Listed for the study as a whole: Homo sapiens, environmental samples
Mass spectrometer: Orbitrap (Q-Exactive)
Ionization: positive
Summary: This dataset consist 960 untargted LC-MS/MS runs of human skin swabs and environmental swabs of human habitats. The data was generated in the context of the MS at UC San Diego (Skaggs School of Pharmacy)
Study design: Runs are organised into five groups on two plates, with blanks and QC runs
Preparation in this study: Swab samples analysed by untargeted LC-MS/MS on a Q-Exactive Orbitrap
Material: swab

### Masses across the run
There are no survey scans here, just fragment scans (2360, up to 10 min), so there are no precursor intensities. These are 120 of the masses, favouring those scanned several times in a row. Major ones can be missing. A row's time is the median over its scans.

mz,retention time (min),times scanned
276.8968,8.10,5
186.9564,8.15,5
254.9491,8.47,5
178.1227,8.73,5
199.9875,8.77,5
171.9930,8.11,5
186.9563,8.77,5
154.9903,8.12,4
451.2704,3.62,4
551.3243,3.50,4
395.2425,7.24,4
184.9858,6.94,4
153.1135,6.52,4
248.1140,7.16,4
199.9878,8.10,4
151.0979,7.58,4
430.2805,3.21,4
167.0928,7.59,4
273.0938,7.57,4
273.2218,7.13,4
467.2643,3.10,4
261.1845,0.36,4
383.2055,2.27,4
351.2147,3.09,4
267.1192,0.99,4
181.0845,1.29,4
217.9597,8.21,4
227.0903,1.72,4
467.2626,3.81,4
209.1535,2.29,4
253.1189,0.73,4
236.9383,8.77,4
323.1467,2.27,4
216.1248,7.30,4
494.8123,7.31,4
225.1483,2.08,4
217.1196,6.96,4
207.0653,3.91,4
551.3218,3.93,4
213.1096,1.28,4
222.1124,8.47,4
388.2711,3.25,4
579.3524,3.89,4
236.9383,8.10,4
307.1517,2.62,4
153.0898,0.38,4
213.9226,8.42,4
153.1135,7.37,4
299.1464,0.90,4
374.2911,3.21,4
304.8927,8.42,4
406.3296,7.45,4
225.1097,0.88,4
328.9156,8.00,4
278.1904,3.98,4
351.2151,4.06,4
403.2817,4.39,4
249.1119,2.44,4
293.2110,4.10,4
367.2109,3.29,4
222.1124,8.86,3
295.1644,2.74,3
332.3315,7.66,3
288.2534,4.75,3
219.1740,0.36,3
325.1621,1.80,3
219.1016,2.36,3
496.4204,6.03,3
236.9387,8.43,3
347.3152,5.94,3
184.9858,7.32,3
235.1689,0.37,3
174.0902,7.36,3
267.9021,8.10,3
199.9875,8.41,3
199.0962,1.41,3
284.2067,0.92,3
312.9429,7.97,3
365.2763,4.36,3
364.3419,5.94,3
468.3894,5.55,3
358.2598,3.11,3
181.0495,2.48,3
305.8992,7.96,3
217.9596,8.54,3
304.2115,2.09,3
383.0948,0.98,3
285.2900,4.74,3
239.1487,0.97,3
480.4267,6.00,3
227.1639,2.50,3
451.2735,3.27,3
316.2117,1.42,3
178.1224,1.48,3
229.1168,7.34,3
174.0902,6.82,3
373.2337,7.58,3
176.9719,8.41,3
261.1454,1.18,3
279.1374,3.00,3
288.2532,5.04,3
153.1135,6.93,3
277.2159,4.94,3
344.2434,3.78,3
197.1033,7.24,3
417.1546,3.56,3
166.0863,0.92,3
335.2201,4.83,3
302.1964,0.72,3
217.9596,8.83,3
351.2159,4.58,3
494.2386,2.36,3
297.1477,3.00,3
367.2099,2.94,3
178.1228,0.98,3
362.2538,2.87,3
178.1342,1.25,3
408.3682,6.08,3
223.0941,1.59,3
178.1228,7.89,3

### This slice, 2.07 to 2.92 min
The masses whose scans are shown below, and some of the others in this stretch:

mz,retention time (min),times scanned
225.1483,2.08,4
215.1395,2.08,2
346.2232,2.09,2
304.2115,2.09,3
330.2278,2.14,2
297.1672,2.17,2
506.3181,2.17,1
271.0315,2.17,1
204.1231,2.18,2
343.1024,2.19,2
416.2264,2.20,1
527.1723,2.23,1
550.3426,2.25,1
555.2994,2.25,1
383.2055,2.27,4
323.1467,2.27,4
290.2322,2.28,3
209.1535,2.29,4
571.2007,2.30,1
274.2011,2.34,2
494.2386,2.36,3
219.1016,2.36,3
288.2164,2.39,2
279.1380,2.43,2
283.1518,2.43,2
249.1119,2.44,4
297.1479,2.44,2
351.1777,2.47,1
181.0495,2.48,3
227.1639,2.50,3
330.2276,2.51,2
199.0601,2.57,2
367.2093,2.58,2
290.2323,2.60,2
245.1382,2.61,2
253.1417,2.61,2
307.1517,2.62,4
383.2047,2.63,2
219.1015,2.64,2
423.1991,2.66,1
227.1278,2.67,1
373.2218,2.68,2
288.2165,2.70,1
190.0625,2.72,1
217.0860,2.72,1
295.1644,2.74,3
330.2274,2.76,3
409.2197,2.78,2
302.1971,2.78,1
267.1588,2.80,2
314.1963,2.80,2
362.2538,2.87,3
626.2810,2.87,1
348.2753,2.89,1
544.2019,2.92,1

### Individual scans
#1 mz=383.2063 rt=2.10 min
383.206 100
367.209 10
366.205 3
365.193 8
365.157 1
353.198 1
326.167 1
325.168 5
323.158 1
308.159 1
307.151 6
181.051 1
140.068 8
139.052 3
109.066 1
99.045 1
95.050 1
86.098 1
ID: No formula scored well. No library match.

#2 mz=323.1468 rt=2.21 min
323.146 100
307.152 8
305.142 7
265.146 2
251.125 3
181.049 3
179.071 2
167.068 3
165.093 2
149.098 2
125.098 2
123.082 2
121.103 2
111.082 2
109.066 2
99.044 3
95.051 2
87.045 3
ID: The ion is C15H24NaO6+. This scan alone may not settle the call.

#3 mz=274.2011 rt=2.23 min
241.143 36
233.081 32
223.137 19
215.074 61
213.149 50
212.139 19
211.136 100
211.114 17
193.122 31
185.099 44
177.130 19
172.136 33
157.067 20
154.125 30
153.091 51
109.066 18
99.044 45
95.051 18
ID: Ion formula probably C14H28NO4+. This scan alone may not settle the call. Some main peaks are unassigned, so the spectrum may be mixed.

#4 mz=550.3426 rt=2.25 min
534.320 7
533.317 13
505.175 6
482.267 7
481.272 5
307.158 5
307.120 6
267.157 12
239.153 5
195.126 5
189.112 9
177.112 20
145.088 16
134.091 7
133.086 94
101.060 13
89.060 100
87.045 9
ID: [M+NH4]+ of C23H48O13; a weak lead is OCCOCCOCCOCC(COCCOCCO)(COCCOCCO)COCCOCCO or something close to it.
Fragment ions: 87.045 = C4H7O2+ | 89.060 = C4H9O2+ | 101.060 = C5H9O2+ | 133.086 = C6H13O3+ | 177.112 = C8H17O4+ | 189.112 = C9H17O4+ | 533.317 = C23H49O13+ loss of NH3

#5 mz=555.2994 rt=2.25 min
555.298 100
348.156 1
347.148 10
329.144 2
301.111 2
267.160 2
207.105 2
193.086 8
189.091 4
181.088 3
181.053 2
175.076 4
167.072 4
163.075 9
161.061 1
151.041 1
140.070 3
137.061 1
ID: Appears at about the same time as scan 4, and together they fit one molecule, C23H48O13, as [M+NH4]+ there and [M+Na]+ here. That would make the ion C23H48NaO13+.

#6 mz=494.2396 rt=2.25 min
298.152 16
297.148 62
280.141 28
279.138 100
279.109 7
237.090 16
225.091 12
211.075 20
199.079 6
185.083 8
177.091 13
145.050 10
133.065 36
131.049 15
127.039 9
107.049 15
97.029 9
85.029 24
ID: Likely formula C25H32O9 ([M+NH4]+, ion C25H36NO9+).
Fragment ions: 85.029 = C4H5O2+ | 97.029 = C5H5O2+ | 107.049 = C7H7O+ | 127.039 = C6H7O3+ | 131.049 = C9H7O+ | 133.065 = C9H9O+ | 145.050 = C6H9O4+ | 177.091 = C11H13O2+ | 211.075 = C14H11O2+ | 225.091 = C15H13O2+ | 237.090 = C16H13O2+ | 297.148 = C19H21O3+

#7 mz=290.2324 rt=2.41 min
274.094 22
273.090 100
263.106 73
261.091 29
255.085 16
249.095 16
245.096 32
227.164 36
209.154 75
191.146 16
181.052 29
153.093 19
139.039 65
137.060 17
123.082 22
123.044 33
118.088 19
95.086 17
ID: The ion is C15H32NO4+. This scan alone may not settle the call. Some main peaks are unassigned, so the spectrum may be mixed.

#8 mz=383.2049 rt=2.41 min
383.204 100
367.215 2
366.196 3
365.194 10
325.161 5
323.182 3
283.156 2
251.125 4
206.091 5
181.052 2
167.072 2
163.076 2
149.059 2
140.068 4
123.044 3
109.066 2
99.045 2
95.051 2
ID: Ion formula probably C18H32NaO7+.
Fragment ions: 123.044 = C7H7O2+ | 149.059 = C9H9O2+ | 163.076 = C10H11O2+ | 167.072 = C9H11O3+ | 251.125 = C12H20NaO4+ | 323.182 = C16H28NaO5+ loss of C2H4O2 | 365.194 = C18H30NaO6+ loss of H2O | 383.204 = C18H32NaO7+ (precursor)

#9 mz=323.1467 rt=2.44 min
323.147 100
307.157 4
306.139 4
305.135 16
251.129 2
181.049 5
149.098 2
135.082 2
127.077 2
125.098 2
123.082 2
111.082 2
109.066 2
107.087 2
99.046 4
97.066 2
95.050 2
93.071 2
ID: Ion formula probably C15H24NaO6+. This scan alone may not settle the call.

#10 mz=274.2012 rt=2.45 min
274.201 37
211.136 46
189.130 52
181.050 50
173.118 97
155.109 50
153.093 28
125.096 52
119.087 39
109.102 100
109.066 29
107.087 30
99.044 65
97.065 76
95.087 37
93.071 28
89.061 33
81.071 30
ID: The ion is C14H28NO4+. This scan alone may not settle the call.

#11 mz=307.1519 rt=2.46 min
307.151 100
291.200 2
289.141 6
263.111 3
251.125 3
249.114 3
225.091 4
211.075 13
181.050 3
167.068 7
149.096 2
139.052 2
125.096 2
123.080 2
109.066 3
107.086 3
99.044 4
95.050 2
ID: Ion formula probably C15H24NaO5+. This scan alone may not settle the call.

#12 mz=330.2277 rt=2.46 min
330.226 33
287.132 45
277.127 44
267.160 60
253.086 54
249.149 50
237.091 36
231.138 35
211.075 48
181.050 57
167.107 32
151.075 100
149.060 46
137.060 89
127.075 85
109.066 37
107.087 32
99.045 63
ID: Ion formula probably C17H32NO5+. This scan alone may not settle the call.

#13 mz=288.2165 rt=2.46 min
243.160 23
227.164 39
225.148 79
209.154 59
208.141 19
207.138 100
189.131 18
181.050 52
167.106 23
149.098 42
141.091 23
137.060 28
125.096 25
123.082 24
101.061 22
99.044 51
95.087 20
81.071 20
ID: Likely formula C15H26O4 ([M+NH4]+, ion C15H30NO4+).

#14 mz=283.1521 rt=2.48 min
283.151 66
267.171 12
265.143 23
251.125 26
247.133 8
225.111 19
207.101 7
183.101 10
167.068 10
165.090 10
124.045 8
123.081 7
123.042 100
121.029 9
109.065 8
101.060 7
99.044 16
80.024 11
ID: Ion formula probably C13H24NaO5+. This scan alone may not settle the call.
Fragment ions: 99.044 = C5H7O2+ | 101.060 = C5H9O2+ | 109.065 = C7H9O+ | 121.029 = C7H5O2+ | 123.042 = C5H8NaO2+ | 123.081 = C8H11O+ | 165.090 = C10H13O2+ | 167.068 = C7H12NaO3+ | 183.101 = C10H15O3+ | 225.111 = C10H18NaO4+ loss of C3H6O | 251.125 = C12H20NaO4+ loss of CH4O | 283.151 = C13H24NaO5+ (precursor)

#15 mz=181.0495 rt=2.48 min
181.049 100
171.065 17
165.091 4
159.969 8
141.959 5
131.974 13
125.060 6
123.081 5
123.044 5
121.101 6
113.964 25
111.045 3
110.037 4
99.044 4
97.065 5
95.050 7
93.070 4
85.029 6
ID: The ion is C9H9O4+.

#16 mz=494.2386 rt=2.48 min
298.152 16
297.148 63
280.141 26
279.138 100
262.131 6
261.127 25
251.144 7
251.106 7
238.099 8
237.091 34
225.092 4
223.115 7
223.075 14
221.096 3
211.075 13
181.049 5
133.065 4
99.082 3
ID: The ion is C25H36NO9+.
Fragment ions: 133.065 = C9H9O+ | 181.049 = C9H9O4+ | 211.075 = C14H11O2+ | 223.075 = C15H11O2+ | 237.091 = C16H13O2+ | 251.106 = C17H15O2+ | 251.144 = C18H19O+ | 261.127 = C19H17O+ | 297.148 = C19H21O3+

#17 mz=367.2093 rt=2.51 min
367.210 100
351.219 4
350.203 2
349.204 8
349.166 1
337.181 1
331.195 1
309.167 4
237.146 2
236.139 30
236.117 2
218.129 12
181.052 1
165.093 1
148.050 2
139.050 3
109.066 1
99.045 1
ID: Ion formula probably C18H32NaO6+. This scan alone may not settle the call.
Fragment ions: 99.045 = C5H7O2+ | 237.146 = C12H22NaO3+ | 309.167 = C15H26NaO5+ loss of C3H6O | 367.210 = C18H32NaO6+ (precursor)

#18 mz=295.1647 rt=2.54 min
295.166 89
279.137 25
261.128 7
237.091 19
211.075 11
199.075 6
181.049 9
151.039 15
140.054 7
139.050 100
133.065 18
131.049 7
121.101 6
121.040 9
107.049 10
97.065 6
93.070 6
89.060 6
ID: Ion formula probably C15H23N2O4+. This scan alone may not settle the call.
Fragment ions: 93.070 = C7H9+ | 97.065 = C6H9O+ | 107.049 = C7H7O+ | 121.040 = C6H5N2O+ | 121.101 = C9H13+ | 131.049 = C9H7O+ | 133.065 = C9H9O+ | 139.050 = C6H7N2O2+ | 151.039 = C8H7O3+ | 181.049 = C9H9O4+ | 199.075 = C13H11O2+ | 295.166 = C15H23N2O4+ (precursor)

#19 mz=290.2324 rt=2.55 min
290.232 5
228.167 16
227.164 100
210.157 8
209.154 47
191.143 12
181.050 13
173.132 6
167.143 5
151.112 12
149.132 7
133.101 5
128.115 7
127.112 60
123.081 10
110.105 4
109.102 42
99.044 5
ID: Likely formula C15H28O4 ([M+NH4]+, ion C15H32NO4+).
Fragment ions: 99.044 = C5H7O2+ | 109.102 = C8H13+ | 123.081 = C8H11O+ | 127.112 = C8H15O+ | 133.101 = C10H13+ | 149.132 = C11H17+ | 151.112 = C10H15O+ | 173.132 = C13H17+ | 191.143 = C13H19O+ | 209.154 = C13H21O2+ | 227.164 = C13H23O3+ | 290.232 = C15H32NO4+ (precursor)

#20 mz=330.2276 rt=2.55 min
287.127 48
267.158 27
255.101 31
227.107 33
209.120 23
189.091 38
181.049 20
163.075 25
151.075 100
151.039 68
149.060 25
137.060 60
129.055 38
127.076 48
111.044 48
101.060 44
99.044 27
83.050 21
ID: Ion formula probably C17H32NO5+.
Fragment ions: 83.050 = C5H7O+ | 99.044 = C5H7O2+ | 101.060 = C5H9O2+ | 111.044 = C6H7O2+ | 127.076 = C7H11O2+ | 129.055 = C6H9O3+ | 137.060 = C8H9O2+ | 149.060 = C9H9O2+ | 151.039 = C8H7O3+ | 151.075 = C9H11O2+ | 163.075 = C10H11O2+ | 181.049 = C9H9O4+ | 267.158 = C15H23O4+

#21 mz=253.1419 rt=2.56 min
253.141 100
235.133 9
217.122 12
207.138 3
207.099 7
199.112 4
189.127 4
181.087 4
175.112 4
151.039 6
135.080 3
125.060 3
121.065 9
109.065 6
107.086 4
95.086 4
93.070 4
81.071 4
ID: Precursor loses H2O to 235.133, 2 H2O to 217.122, C2H6O to 207.099, 3 H2O to 199.112. Small ions: 125.060 C7H9O2+, 121.065 C8H9O+, 109.065 C7H9O+, 107.086 C8H11+, 95.086 C7H11+, 81.071 C6H9+. No formula scored well. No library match.

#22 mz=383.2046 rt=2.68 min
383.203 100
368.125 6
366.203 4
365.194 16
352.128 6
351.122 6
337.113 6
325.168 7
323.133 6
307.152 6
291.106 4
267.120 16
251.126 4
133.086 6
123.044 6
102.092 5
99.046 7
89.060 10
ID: Ion formula probably C18H32NaO7+. This scan alone may not settle the call.

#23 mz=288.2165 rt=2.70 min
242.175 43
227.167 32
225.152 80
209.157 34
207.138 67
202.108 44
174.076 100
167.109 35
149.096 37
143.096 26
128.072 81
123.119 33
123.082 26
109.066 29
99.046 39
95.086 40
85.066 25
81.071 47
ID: The ion is C15H30NO4+. This scan alone may not settle the call.

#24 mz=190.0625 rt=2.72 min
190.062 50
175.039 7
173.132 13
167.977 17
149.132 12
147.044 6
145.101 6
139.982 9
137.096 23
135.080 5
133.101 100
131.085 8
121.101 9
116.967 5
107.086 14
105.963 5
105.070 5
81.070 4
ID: Small ions: 107.086 C8H11+. No formula scored well. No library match.

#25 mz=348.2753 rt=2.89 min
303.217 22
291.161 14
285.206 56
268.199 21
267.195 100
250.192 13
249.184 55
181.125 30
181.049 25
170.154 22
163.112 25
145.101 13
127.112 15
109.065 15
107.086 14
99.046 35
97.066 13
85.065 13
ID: The ion is C18H38NO5+.
Fragment ions: 85.065 = C5H9O+ | 107.086 = C8H11+ | 109.065 = C7H9O+ | 127.112 = C8H15O+ | 145.101 = C11H13+ | 163.112 = C11H15O+ | 170.154 = C10H20NO+ | 249.184 = C16H25O2+ | 250.192 = C16H26O2+• | 267.195 = C16H27O3+ | 285.206 = C16H29O4+ | 303.217 = C16H31O5+ loss of C2H7N

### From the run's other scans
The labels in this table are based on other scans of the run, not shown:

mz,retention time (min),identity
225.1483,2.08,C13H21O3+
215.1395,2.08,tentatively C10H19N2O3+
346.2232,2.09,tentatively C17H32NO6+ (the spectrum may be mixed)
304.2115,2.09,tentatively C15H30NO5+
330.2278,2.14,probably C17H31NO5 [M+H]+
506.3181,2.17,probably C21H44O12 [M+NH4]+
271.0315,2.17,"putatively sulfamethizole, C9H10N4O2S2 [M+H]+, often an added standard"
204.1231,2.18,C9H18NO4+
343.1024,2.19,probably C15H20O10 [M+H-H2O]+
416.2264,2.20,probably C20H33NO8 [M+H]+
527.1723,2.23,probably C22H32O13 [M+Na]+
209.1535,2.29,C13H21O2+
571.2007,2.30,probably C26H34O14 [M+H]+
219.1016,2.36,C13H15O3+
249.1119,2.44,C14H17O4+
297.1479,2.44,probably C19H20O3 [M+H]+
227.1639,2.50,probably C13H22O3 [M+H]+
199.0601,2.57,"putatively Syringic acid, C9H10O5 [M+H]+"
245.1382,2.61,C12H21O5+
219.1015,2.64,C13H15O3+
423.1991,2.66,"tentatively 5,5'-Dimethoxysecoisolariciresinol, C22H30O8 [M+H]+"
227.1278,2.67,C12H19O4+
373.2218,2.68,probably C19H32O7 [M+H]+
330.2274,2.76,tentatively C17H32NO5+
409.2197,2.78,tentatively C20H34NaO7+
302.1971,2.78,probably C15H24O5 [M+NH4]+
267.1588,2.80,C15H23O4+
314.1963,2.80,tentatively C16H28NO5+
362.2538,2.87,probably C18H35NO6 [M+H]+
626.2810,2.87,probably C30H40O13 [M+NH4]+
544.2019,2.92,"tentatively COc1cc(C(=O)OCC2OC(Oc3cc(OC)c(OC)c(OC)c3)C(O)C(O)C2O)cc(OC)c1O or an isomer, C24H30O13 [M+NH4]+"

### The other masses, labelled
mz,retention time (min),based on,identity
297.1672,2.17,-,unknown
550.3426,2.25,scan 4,"tentatively OCCOCCOCCOCC(COCCOCCO)(COCCOCCO)COCCOCCO or an isomer, C23H48O13 [M+NH4]+, usually a lab contaminant"
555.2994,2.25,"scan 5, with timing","probably [M+Na]+ of the molecule that gives 550.3426 (tentatively OCCOCCOCCOCC(COCCOCCO)(COCCOCCO)COCCOCCO or an isomer), usually a lab contaminant"
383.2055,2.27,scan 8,tentatively C18H32NaO7+
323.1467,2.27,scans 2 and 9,probably C15H24NaO6+
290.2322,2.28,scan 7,probably C15H32NO4+ (the spectrum may be mixed)
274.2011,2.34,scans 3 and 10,tentatively C14H28NO4+ (the spectrum may be mixed)
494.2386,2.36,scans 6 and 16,probably C25H32O9 [M+NH4]+
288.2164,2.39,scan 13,probably C15H26O4 [M+NH4]+
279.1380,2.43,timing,probably [M+H-H2O]+ of the molecule that gives 297.1479 (C19H20O3)
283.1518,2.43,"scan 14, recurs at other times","tentatively C13H24NaO5+ (perhaps background, or a peak's tail)"
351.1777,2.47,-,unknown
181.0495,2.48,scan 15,probably C9H9O4+
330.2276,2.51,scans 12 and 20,tentatively C17H32NO5+
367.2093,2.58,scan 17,tentatively C18H32NaO6+
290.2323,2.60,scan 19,probably C15H28O4 [M+NH4]+
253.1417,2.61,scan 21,unknown
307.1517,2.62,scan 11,tentatively C15H24NaO5+
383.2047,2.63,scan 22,tentatively C18H32NaO7+
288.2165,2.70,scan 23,probably C15H30NO4+
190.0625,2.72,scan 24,unknown
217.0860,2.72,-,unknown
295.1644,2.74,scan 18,tentatively C15H23N2O4+
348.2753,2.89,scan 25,C18H38NO5+

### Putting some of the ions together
- At 2.25 min, 2 masses probably come from one molecule, tentatively OCCOCCOCCOCC(COCCOCCO)(COCCOCCO)COCCOCCO or an isomer (C23H48O13), usually a lab contaminant: 550.3426 [M+NH4]+ and 555.2994 [M+Na]+.
- At 2.44 min, 2 masses probably come from one molecule, C19H20O3: 297.1479 [M+H]+ and 279.1380 [M+H-H2O]+.